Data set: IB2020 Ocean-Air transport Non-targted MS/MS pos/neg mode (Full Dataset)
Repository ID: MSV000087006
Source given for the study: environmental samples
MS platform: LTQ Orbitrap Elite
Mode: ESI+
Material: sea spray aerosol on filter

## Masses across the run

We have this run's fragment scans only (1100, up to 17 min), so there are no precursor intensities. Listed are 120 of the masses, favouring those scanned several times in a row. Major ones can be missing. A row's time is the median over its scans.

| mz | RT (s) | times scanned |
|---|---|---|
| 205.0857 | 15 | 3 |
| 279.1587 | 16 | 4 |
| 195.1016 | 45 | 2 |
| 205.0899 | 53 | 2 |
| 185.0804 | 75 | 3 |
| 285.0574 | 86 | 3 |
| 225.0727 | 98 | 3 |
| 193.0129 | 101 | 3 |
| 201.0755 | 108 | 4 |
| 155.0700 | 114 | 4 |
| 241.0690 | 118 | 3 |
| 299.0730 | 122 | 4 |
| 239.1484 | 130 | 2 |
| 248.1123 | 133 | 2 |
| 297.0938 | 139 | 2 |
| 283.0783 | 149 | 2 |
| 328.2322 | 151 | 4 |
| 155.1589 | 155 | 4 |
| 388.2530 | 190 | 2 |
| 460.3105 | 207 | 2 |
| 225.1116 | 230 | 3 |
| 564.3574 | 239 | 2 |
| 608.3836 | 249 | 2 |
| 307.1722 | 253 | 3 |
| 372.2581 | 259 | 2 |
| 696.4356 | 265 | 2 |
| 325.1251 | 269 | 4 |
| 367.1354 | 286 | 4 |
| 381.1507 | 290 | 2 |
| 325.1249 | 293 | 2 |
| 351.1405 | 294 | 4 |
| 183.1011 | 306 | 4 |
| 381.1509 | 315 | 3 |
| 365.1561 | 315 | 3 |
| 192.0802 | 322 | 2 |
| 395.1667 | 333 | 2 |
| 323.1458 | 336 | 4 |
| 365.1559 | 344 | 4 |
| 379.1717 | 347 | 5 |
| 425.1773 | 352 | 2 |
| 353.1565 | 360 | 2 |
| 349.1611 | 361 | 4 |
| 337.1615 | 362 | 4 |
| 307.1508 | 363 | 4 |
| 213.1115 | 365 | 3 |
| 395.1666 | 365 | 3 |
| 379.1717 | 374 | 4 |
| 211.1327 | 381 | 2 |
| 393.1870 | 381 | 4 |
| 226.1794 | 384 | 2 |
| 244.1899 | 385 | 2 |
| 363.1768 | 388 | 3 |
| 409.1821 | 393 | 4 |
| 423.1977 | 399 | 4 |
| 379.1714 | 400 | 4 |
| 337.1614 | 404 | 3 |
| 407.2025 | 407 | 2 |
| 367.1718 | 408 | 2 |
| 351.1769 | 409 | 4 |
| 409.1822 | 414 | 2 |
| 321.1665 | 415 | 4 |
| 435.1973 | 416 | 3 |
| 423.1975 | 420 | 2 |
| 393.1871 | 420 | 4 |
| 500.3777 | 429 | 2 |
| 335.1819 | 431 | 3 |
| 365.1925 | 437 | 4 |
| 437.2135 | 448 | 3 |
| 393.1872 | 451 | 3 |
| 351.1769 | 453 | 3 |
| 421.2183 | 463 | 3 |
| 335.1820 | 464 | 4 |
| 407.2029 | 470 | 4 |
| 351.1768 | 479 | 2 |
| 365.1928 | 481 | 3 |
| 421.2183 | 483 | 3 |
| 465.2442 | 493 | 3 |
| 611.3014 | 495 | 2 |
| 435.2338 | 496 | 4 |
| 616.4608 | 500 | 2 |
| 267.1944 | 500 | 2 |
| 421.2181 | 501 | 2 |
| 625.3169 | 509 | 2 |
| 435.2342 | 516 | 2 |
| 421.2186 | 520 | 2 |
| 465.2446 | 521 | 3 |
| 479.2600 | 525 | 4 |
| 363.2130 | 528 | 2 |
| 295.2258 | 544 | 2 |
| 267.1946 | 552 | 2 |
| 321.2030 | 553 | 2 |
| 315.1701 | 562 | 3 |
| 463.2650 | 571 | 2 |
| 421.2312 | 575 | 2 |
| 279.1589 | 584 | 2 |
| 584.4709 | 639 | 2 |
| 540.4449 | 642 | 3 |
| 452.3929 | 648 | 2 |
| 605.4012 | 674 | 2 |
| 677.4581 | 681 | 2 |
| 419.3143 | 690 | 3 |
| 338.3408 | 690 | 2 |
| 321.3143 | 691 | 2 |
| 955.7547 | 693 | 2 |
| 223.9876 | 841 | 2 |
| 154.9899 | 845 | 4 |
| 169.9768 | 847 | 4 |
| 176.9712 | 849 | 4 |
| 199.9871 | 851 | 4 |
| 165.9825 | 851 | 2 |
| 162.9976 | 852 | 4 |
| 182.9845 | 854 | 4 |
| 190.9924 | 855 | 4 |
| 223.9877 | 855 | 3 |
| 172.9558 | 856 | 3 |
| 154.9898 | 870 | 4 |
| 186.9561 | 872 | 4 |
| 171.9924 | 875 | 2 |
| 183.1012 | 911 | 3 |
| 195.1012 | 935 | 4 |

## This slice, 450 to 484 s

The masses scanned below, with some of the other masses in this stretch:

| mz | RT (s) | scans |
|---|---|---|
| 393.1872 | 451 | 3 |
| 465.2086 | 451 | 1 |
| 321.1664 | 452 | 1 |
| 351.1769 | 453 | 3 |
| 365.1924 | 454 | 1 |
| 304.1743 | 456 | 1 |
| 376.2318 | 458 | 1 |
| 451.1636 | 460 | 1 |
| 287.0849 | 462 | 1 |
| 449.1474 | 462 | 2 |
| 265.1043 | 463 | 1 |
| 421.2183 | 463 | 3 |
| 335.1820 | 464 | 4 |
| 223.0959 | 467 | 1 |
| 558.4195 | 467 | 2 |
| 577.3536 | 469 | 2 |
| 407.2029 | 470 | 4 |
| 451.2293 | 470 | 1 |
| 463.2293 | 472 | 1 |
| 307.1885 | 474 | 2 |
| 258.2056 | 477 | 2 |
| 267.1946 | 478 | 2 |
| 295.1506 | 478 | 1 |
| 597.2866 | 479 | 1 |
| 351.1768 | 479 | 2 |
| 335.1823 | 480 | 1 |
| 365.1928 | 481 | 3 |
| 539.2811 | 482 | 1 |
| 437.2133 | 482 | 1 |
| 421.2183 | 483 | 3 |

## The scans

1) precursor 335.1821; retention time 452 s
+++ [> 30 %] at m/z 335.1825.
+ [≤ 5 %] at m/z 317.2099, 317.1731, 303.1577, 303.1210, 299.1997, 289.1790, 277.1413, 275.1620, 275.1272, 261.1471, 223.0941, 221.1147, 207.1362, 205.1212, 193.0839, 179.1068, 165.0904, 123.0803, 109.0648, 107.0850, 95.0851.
Tentative composition C17H28NaO5+. A better scan would help confirm this.
Peak assignments:
95.0851 C7H11+
107.0850 C8H11+
109.0648 C7H9O+
123.0803 C8H11O+
165.0904 C10H13O2+
179.1068 C11H15O2+
205.1212 C13H17O2+
207.1362 C13H19O2+
221.1147 C11H18NaO3+
223.0941 C10H16NaO4+
261.1471 C16H21O3+
275.1620 C17H23O3+
335.1825 precursor

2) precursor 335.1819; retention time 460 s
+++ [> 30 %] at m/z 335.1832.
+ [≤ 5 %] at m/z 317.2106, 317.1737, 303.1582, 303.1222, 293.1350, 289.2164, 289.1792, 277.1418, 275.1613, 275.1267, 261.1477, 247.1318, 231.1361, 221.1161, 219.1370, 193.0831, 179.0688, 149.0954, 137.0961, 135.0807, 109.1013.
Tentative composition C17H28NaO5+. A better scan would help confirm this.
Peak assignments:
109.1013 C8H13+
135.0807 C9H11O+
137.0961 C9H13O+
149.0954 C10H13O+
179.0688 C10H11O3+
193.0831 C9H14NaO3+
219.1370 C14H19O2+
221.1161 C13H17O3+
231.1361 C15H19O2+
247.1318 C15H19O3+
261.1477 C16H21O3+
275.1613 C15H24NaO3+ loss of C2H4O2
293.1350 C14H22NaO5+ loss of C3H6
335.1832 precursor

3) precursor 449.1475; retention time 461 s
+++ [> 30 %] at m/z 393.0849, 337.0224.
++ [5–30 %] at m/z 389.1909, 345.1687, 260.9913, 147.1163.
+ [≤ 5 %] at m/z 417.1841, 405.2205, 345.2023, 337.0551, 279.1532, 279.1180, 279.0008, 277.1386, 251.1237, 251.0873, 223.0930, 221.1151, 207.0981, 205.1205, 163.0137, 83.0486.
Tentative composition C19H31O8P2+. A better scan would help confirm this.
Structure candidates for C19H30O8P2 [M+H]+, most likely first:
CC(C)(C)c1ccc(OP2(=O)OCC3(COP(=O)(O)OC3)CO2)c(C(C)(C)C)c1, p=0.32
none of these, p=0.68
Peak assignments:
147.1163 C11H15+
260.9913 C5H11O8P2+
337.0224 C11H15O8P2+
393.0849 C15H23O8P2+ loss of C4H8

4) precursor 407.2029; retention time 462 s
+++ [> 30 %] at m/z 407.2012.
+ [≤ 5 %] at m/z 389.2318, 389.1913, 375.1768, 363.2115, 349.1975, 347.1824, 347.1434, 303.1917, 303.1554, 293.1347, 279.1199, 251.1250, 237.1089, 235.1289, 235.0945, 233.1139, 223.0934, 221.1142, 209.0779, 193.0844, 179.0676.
Tentative composition C20H32NaO7+.
Peak assignments:
179.0676 C8H12NaO3+
193.0844 C11H13O3+
209.0779 C9H14NaO4+
221.1142 C11H18NaO3+
223.0934 C10H16NaO4+
233.1139 C12H18NaO3+
235.0945 C13H15O4+
235.1289 C12H20NaO3+
237.1089 C11H18NaO4+
251.1250 C12H20NaO4+
279.1199 C13H20NaO5+
293.1347 C14H22NaO5+
303.1554 C16H24NaO4+
303.1917 C17H28NaO3+
347.1434 C17H24NaO6+ loss of C3H8O
347.1824 C18H28NaO5+ loss of C2H4O2
349.1975 C18H30NaO5+ loss of C2H2O2
363.2115 C19H32NaO5+ loss of CO2
375.1768 C19H28NaO6+ loss of CH4O
389.1913 C20H30NaO6+ loss of H2O
407.2012 precursor

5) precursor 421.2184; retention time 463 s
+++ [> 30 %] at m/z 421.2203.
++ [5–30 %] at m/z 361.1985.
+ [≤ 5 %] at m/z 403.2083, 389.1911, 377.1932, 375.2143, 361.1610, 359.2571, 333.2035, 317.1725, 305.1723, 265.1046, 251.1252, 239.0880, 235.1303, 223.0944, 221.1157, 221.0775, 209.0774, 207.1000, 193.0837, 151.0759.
Likely formula C21H34O7 ([M+Na]+, ion C21H34NaO7+).
Peak assignments:
193.0837 C9H14NaO3+
207.1000 C12H15O3+
209.0774 C9H14NaO4+
221.0775 C10H14NaO4+
221.1157 C13H17O3+
235.1303 C12H20NaO3+
239.0880 C10H16NaO5+
251.1252 C12H20NaO4+
265.1046 C12H18NaO5+
361.1610 C18H26NaO6+ loss of C3H8O
375.2143 C20H32NaO5+ loss of CH2O2
389.1911 C20H30NaO6+ loss of CH4O
403.2083 C21H32NaO6+ loss of H2O
421.2203 precursor

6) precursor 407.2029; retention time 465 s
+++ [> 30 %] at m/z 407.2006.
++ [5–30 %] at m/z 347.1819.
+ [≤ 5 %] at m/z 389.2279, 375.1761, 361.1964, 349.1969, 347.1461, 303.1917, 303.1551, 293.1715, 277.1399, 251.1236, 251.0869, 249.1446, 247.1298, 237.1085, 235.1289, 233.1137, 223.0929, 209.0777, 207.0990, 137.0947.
Likely formula C20H32O7 ([M+Na]+, ion C20H32NaO7+).
Peak assignments:
137.0947 C9H13O+
207.0990 C10H16NaO3+
209.0777 C9H14NaO4+
223.0929 C10H16NaO4+
233.1137 C12H18NaO3+
235.1289 C12H20NaO3+
237.1085 C11H18NaO4+
247.1298 C13H20NaO3+
249.1446 C13H22NaO3+
251.0869 C11H16NaO5+
251.1236 C12H20NaO4+
277.1399 C14H22NaO4+
293.1715 C15H26NaO4+
303.1551 C16H24NaO4+
303.1917 C17H28NaO3+
347.1461 C17H24NaO6+ loss of C3H8O
347.1819 C18H28NaO5+ loss of C2H4O2
349.1969 C18H30NaO5+ loss of C2H2O2
361.1964 C19H30NaO5+ loss of CH2O2
375.1761 C19H28NaO6+ loss of CH4O
407.2006 precursor

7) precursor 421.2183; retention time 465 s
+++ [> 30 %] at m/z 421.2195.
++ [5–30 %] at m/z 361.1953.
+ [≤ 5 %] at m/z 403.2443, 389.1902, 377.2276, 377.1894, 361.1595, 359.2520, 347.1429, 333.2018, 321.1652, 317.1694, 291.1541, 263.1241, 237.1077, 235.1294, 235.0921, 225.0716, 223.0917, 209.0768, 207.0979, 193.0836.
Tentative composition C21H34NaO7+.
Peak assignments:
193.0836 C9H14NaO3+
207.0979 C10H16NaO3+
209.0768 C9H14NaO4+
225.0716 C9H14NaO5+
235.0921 C11H16NaO4+
235.1294 C12H20NaO3+
237.1077 C11H18NaO4+
263.1241 C13H20NaO4+
291.1541 C15H24NaO4+
317.1694 C17H26NaO4+
321.1652 C16H26NaO5+
333.2018 C18H30NaO4+ loss of C3H4O3
361.1595 C18H26NaO6+ loss of C3H8O
361.1953 C19H30NaO5+ loss of C2H4O2
377.2276 C20H34NaO5+ loss of CO2
389.1902 C20H30NaO6+ loss of CH4O
421.2195 precursor

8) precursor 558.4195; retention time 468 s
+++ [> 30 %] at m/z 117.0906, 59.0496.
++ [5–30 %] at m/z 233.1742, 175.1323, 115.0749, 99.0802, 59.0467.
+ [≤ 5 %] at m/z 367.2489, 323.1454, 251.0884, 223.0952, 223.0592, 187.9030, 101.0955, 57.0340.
[M+NH4]+ of C27H56O10, probably PPG (9), CC(O)COC(C)COC(C)COC(C)COC(C)COC(C)COC(C)COC(C)COC(C)CO. Likely class: Organooxygen compounds.
Structure candidates for C27H56O10 [M+NH4]+, most likely first:
PPG (9), CC(O)COC(C)COC(C)COC(C)COC(C)COC(C)COC(C)COC(C)COC(C)CO, p=0.70
none of these, p=0.30
Peak assignments:
59.0496 C3H7O+
99.0802 C6H11O+
101.0955 C6H13O+
115.0749 C6H11O2+
117.0906 C6H13O2+
175.1323 C9H19O3+
223.0952 C12H15O4+
233.1742 C12H25O4+

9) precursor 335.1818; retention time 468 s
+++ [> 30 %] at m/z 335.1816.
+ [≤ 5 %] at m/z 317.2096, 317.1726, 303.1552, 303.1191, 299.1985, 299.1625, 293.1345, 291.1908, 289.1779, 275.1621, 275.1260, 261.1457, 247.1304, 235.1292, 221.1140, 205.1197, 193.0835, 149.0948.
Tentative composition C17H28NaO5+.
Peak assignments:
149.0948 C10H13O+
193.0835 C9H14NaO3+
205.1197 C11H18NaO2+
221.1140 C11H18NaO3+
235.1292 C12H20NaO3+
247.1304 C13H20NaO3+ loss of C4H8O2
261.1457 C14H22NaO3+ loss of C3H6O2
275.1621 C17H23O3+
291.1908 C16H28NaO3+ loss of CO2
293.1345 C14H22NaO5+ loss of C3H6
303.1552 C16H24NaO4+ loss of CH4O
335.1816 precursor

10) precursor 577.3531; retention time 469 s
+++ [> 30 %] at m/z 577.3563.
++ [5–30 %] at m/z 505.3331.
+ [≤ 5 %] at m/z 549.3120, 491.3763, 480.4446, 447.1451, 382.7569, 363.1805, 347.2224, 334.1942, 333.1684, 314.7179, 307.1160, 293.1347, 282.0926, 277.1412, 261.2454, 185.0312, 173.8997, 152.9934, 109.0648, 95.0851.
Likely formula C27H54O11 ([M+Na]+, ion C27H54NaO11+). A better scan would help confirm this.
Structure candidates for C27H54O11 [M+Na]+, most likely first:
CCCCCCCCOCCOCCOCCOCCOCCOCCOCCOCCOCCC(=O)O, p=0.31
none of these, p=0.69
Peak assignments:
95.0851 C7H11+
109.0648 C7H9O+
577.3563 precursor

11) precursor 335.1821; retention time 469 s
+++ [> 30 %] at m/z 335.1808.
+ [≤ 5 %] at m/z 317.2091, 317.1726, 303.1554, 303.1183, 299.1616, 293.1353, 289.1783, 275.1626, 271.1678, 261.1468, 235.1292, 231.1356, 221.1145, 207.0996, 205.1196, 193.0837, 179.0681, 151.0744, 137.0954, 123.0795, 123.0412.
Tentative composition C17H28NaO5+. A better scan would help confirm this.
Peak assignments:
123.0412 C5H8NaO2+
123.0795 C8H11O+
137.0954 C9H13O+
151.0744 C9H11O2+
179.0681 C8H12NaO3+
205.1196 C11H18NaO2+
221.1145 C11H18NaO3+
231.1356 C13H20NaO2+
235.1292 C12H20NaO3+
261.1468 C16H21O3+
275.1626 C17H23O3+
293.1353 C14H22NaO5+ loss of C3H6
303.1554 C16H24NaO4+ loss of CH4O
335.1808 precursor

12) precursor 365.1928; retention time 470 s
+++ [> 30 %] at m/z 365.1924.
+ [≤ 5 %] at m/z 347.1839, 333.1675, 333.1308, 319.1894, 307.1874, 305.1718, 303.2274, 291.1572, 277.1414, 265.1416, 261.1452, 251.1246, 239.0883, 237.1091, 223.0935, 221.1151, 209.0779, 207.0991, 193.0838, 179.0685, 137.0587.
Likely formula C18H30O6 ([M+Na]+, ion C18H30NaO6+). A better scan would help confirm this.
Peak assignments:
137.0587 C8H9O2+
207.0991 C10H16NaO3+
209.0779 C9H14NaO4+
223.0935 C10H16NaO4+
237.1091 C11H18NaO4+
239.0883 C10H16NaO5+
251.1246 C12H20NaO4+
261.1452 C14H22NaO3+
265.1416 C15H21O4+
277.1414 C16H21O4+
291.1572 C17H23O4+
305.1718 C16H26NaO4+ loss of C2H4O2
307.1874 C16H28NaO4+ loss of C2H2O2
365.1924 precursor

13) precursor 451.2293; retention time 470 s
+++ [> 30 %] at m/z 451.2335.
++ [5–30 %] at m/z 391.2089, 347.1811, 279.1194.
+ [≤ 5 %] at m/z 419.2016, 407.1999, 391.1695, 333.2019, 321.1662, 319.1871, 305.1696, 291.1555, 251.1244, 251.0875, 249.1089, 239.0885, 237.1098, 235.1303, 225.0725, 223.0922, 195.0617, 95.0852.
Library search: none. Tentative formulas, best first: C22H36NaO8+, score 0.26. Losses from the precursor: CH4O to 419.2016, C2H4O2 to 391.2089, C5H8O4 to 319.1871. By mass alone: 95.0852 C7H11+.

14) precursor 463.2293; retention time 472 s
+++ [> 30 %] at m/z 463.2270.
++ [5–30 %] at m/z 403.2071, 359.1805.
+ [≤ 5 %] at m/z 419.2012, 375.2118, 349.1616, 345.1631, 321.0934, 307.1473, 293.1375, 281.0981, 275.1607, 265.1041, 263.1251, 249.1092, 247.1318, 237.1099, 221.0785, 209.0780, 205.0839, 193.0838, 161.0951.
Tentative composition C23H36NaO8+.
Peak assignments:
161.0951 C11H13O+
209.0780 C9H14NaO4+
221.0785 C10H14NaO4+
237.1099 C11H18NaO4+
247.1318 C15H19O3+
249.1092 C12H18NaO4+
263.1251 C13H20NaO4+
265.1041 C12H18NaO5+
275.1607 C15H24NaO3+
281.0981 C12H18NaO6+
293.1375 C16H21O5+
321.0934 C14H18NaO7+
359.1805 C19H28NaO5+
375.2118 C20H32NaO5+ loss of C3H4O3
403.2071 C21H32NaO6+ loss of C2H4O2
419.2012 C21H32NaO7+ loss of C2H4O
463.2270 precursor

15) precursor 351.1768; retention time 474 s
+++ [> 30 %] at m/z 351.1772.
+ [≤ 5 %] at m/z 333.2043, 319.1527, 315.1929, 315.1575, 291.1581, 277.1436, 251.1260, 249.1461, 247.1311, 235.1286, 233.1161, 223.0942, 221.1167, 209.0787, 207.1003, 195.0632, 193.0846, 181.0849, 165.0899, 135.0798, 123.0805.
Tentative composition C17H28NaO6+. A better scan would help confirm this.
Structure candidates for C17H28O6 [M+Na]+, most likely first:
CCCCCCCCCCC(C(=O)O)C1(C(=O)O)CCC(=O)O1, p=0.18
none of these, p=0.82
Peak assignments:
123.0805 C8H11O+
135.0798 C9H11O+
165.0899 C10H13O2+
181.0849 C10H13O3+
193.0846 C11H13O3+
207.1003 C12H15O3+
221.1167 C13H17O3+
223.0942 C10H16NaO4+
233.1161 C14H17O3+
235.1286 C12H20NaO3+
247.1311 C15H19O3+
249.1461 C13H22NaO3+
251.1260 C14H19O4+
277.1436 C16H21O4+
291.1581 C17H23O4+
351.1772 precursor

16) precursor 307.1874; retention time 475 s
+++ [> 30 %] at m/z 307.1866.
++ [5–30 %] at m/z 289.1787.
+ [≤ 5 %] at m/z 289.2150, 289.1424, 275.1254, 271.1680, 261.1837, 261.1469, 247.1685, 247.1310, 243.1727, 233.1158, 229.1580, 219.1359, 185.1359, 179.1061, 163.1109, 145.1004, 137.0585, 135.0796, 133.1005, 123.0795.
Tentative composition C16H28NaO4+. This ion alone may not settle the call.

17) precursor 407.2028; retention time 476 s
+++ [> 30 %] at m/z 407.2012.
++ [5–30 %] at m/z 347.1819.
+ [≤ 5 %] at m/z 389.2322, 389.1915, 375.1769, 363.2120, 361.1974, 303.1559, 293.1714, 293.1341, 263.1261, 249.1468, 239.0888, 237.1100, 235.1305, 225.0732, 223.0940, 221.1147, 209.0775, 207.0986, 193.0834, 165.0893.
Tentative composition C20H32NaO7+.
Peak assignments:
165.0893 C10H13O2+
193.0834 C9H14NaO3+
207.0986 C10H16NaO3+
209.0775 C9H14NaO4+
221.1147 C11H18NaO3+
223.0940 C10H16NaO4+
225.0732 C9H14NaO5+
235.1305 C12H20NaO3+
237.1100 C13H17O4+
239.0888 C10H16NaO5+
249.1468 C15H21O3+
263.1261 C15H19O4+
293.1341 C14H22NaO5+
293.1714 C15H26NaO4+
303.1559 C16H24NaO4+
347.1819 C18H28NaO5+ loss of C2H4O2
361.1974 C19H30NaO5+ loss of CH2O2
363.2120 C19H32NaO5+ loss of CO2
375.1769 C19H28NaO6+ loss of CH4O
389.1915 C20H30NaO6+ loss of H2O
407.2012 precursor

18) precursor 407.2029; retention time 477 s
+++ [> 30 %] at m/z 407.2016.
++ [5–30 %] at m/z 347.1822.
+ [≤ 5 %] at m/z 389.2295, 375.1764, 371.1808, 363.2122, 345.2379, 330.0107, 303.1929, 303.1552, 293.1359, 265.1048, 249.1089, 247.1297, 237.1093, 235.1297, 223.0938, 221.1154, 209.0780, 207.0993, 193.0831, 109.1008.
Tentative composition C20H32NaO7+.
Peak assignments:
109.1008 C8H13+
193.0831 C9H14NaO3+
207.0993 C10H16NaO3+
209.0780 C9H14NaO4+
221.1154 C13H17O3+
223.0938 C10H16NaO4+
235.1297 C12H20NaO3+
237.1093 C11H18NaO4+
247.1297 C13H20NaO3+
249.1089 C12H18NaO4+
303.1552 C16H24NaO4+
347.1822 C18H28NaO5+ loss of C2H4O2
363.2122 C19H32NaO5+ loss of CO2
375.1764 C19H28NaO6+ loss of CH4O
407.2016 precursor

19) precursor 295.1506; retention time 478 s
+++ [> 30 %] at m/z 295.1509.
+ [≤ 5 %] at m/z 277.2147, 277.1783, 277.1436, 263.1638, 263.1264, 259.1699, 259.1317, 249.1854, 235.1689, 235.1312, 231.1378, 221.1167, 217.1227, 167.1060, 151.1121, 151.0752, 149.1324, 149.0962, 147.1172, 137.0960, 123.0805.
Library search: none. Formula: undetermined. By mass alone: 149.1324 C11H17+, 137.0960 C9H13O+, 123.0805 C8H11O+.

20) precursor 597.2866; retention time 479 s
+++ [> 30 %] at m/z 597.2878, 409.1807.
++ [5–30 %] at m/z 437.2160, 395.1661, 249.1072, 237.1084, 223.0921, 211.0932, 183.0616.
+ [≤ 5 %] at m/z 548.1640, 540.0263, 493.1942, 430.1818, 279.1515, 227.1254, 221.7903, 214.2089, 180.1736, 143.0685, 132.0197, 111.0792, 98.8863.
Tentative composition C28H46NaO12+.
Peak assignments:
111.0792 C7H11O+
183.0616 C7H12NaO4+
211.0932 C9H16NaO4+
223.0921 C10H16NaO4+
227.1254 C10H20NaO4+
237.1084 C11H18NaO4+
395.1661 C18H28NaO8+
409.1807 C19H30NaO8+
437.2160 C23H33O8+
597.2878 precursor

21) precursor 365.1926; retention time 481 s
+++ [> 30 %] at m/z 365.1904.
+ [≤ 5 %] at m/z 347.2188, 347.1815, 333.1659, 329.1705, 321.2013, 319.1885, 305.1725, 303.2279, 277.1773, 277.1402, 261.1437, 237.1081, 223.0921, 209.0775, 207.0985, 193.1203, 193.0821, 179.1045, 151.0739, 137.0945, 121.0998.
The ion is C18H30NaO6+.
Peak assignments:
121.0998 C9H13+
137.0945 C9H13O+
151.0739 C9H11O2+
193.0821 C9H14NaO3+
207.0985 C10H16NaO3+
209.0775 C9H14NaO4+
223.0921 C10H16NaO4+
237.1081 C11H18NaO4+
261.1437 C14H22NaO3+
277.1402 C14H22NaO4+ loss of C4H8O2
321.2013 C17H30NaO4+ loss of CO2
333.1659 C17H26NaO5+ loss of CH4O
347.1815 C18H28NaO5+ loss of H2O
365.1904 precursor

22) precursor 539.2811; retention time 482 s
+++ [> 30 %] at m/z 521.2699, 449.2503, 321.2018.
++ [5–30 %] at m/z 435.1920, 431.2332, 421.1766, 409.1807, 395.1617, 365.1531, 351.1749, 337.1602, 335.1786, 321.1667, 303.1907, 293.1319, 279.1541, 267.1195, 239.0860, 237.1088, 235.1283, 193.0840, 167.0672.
Tentative composition C26H44NaO10+.
Peak assignments:
167.0672 C7H12NaO3+
235.1283 C12H20NaO3+
237.1088 C11H18NaO4+
267.1195 C12H20NaO5+
279.1541 C14H24NaO4+
293.1319 C23H17+
303.1907 C17H28NaO3+
321.2018 C17H30NaO4+
337.1602 C16H26NaO6+
351.1749 C17H28NaO6+
409.1807 C19H30NaO8+
521.2699 C26H42NaO9+ loss of H2O

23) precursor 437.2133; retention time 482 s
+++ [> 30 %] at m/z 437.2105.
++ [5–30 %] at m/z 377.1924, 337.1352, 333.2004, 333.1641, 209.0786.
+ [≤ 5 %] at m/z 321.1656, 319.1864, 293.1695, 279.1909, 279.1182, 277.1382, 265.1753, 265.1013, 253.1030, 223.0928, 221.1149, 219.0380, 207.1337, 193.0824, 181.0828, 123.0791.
Tentative composition C21H34NaO8+.
Peak assignments:
123.0791 C8H11O+
181.0828 C8H14NaO3+
193.0824 C9H14NaO3+
207.1337 C11H20NaO2+
209.0786 C9H14NaO4+
221.1149 C11H18NaO3+
223.0928 C10H16NaO4+
253.1030 C11H18NaO5+
265.1753 C14H26NaO3+
279.1182 C13H20NaO5+
279.1909 C15H28NaO3+
319.1864 C17H28NaO4+
321.1656 C16H26NaO5+
377.1924 C19H30NaO6+ loss of C2H4O2
437.2105 precursor

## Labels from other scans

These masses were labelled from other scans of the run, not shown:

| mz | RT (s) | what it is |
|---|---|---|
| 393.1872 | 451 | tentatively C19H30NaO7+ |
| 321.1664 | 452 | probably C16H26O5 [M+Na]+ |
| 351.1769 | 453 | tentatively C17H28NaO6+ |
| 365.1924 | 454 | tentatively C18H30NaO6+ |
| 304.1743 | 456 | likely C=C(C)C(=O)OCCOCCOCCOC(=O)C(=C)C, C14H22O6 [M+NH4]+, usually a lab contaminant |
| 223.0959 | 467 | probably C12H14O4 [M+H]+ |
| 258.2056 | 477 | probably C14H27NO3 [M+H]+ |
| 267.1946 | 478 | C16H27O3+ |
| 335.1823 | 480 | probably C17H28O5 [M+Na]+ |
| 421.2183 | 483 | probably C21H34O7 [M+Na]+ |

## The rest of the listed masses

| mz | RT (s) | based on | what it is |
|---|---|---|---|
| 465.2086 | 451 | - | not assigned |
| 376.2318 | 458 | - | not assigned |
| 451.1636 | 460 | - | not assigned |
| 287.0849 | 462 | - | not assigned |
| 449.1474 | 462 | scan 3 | tentatively C19H31O8P2+ |
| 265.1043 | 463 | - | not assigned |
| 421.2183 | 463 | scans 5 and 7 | probably C21H34O7 [M+Na]+ |
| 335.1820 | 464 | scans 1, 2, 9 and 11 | tentatively C17H28NaO5+ |
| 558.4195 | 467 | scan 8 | likely PPG (9), C27H56O10 [M+NH4]+, usually a lab contaminant |
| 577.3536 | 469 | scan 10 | probably C27H54O11 [M+Na]+ |
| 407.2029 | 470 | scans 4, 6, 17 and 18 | probably C20H32O7 [M+Na]+ |
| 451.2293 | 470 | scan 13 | not assigned |
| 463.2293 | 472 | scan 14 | tentatively C23H36NaO8+ |
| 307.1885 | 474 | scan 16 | tentatively C16H28NaO4+ |
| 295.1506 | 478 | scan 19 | not assigned |
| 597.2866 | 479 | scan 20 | tentatively C28H46NaO12+ |
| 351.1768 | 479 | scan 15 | tentatively C17H28NaO6+ |
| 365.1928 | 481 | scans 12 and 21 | probably C18H30O6 [M+Na]+ |
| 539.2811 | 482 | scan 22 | tentatively C26H44NaO10+ |
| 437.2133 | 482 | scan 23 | tentatively C21H34NaO8+ |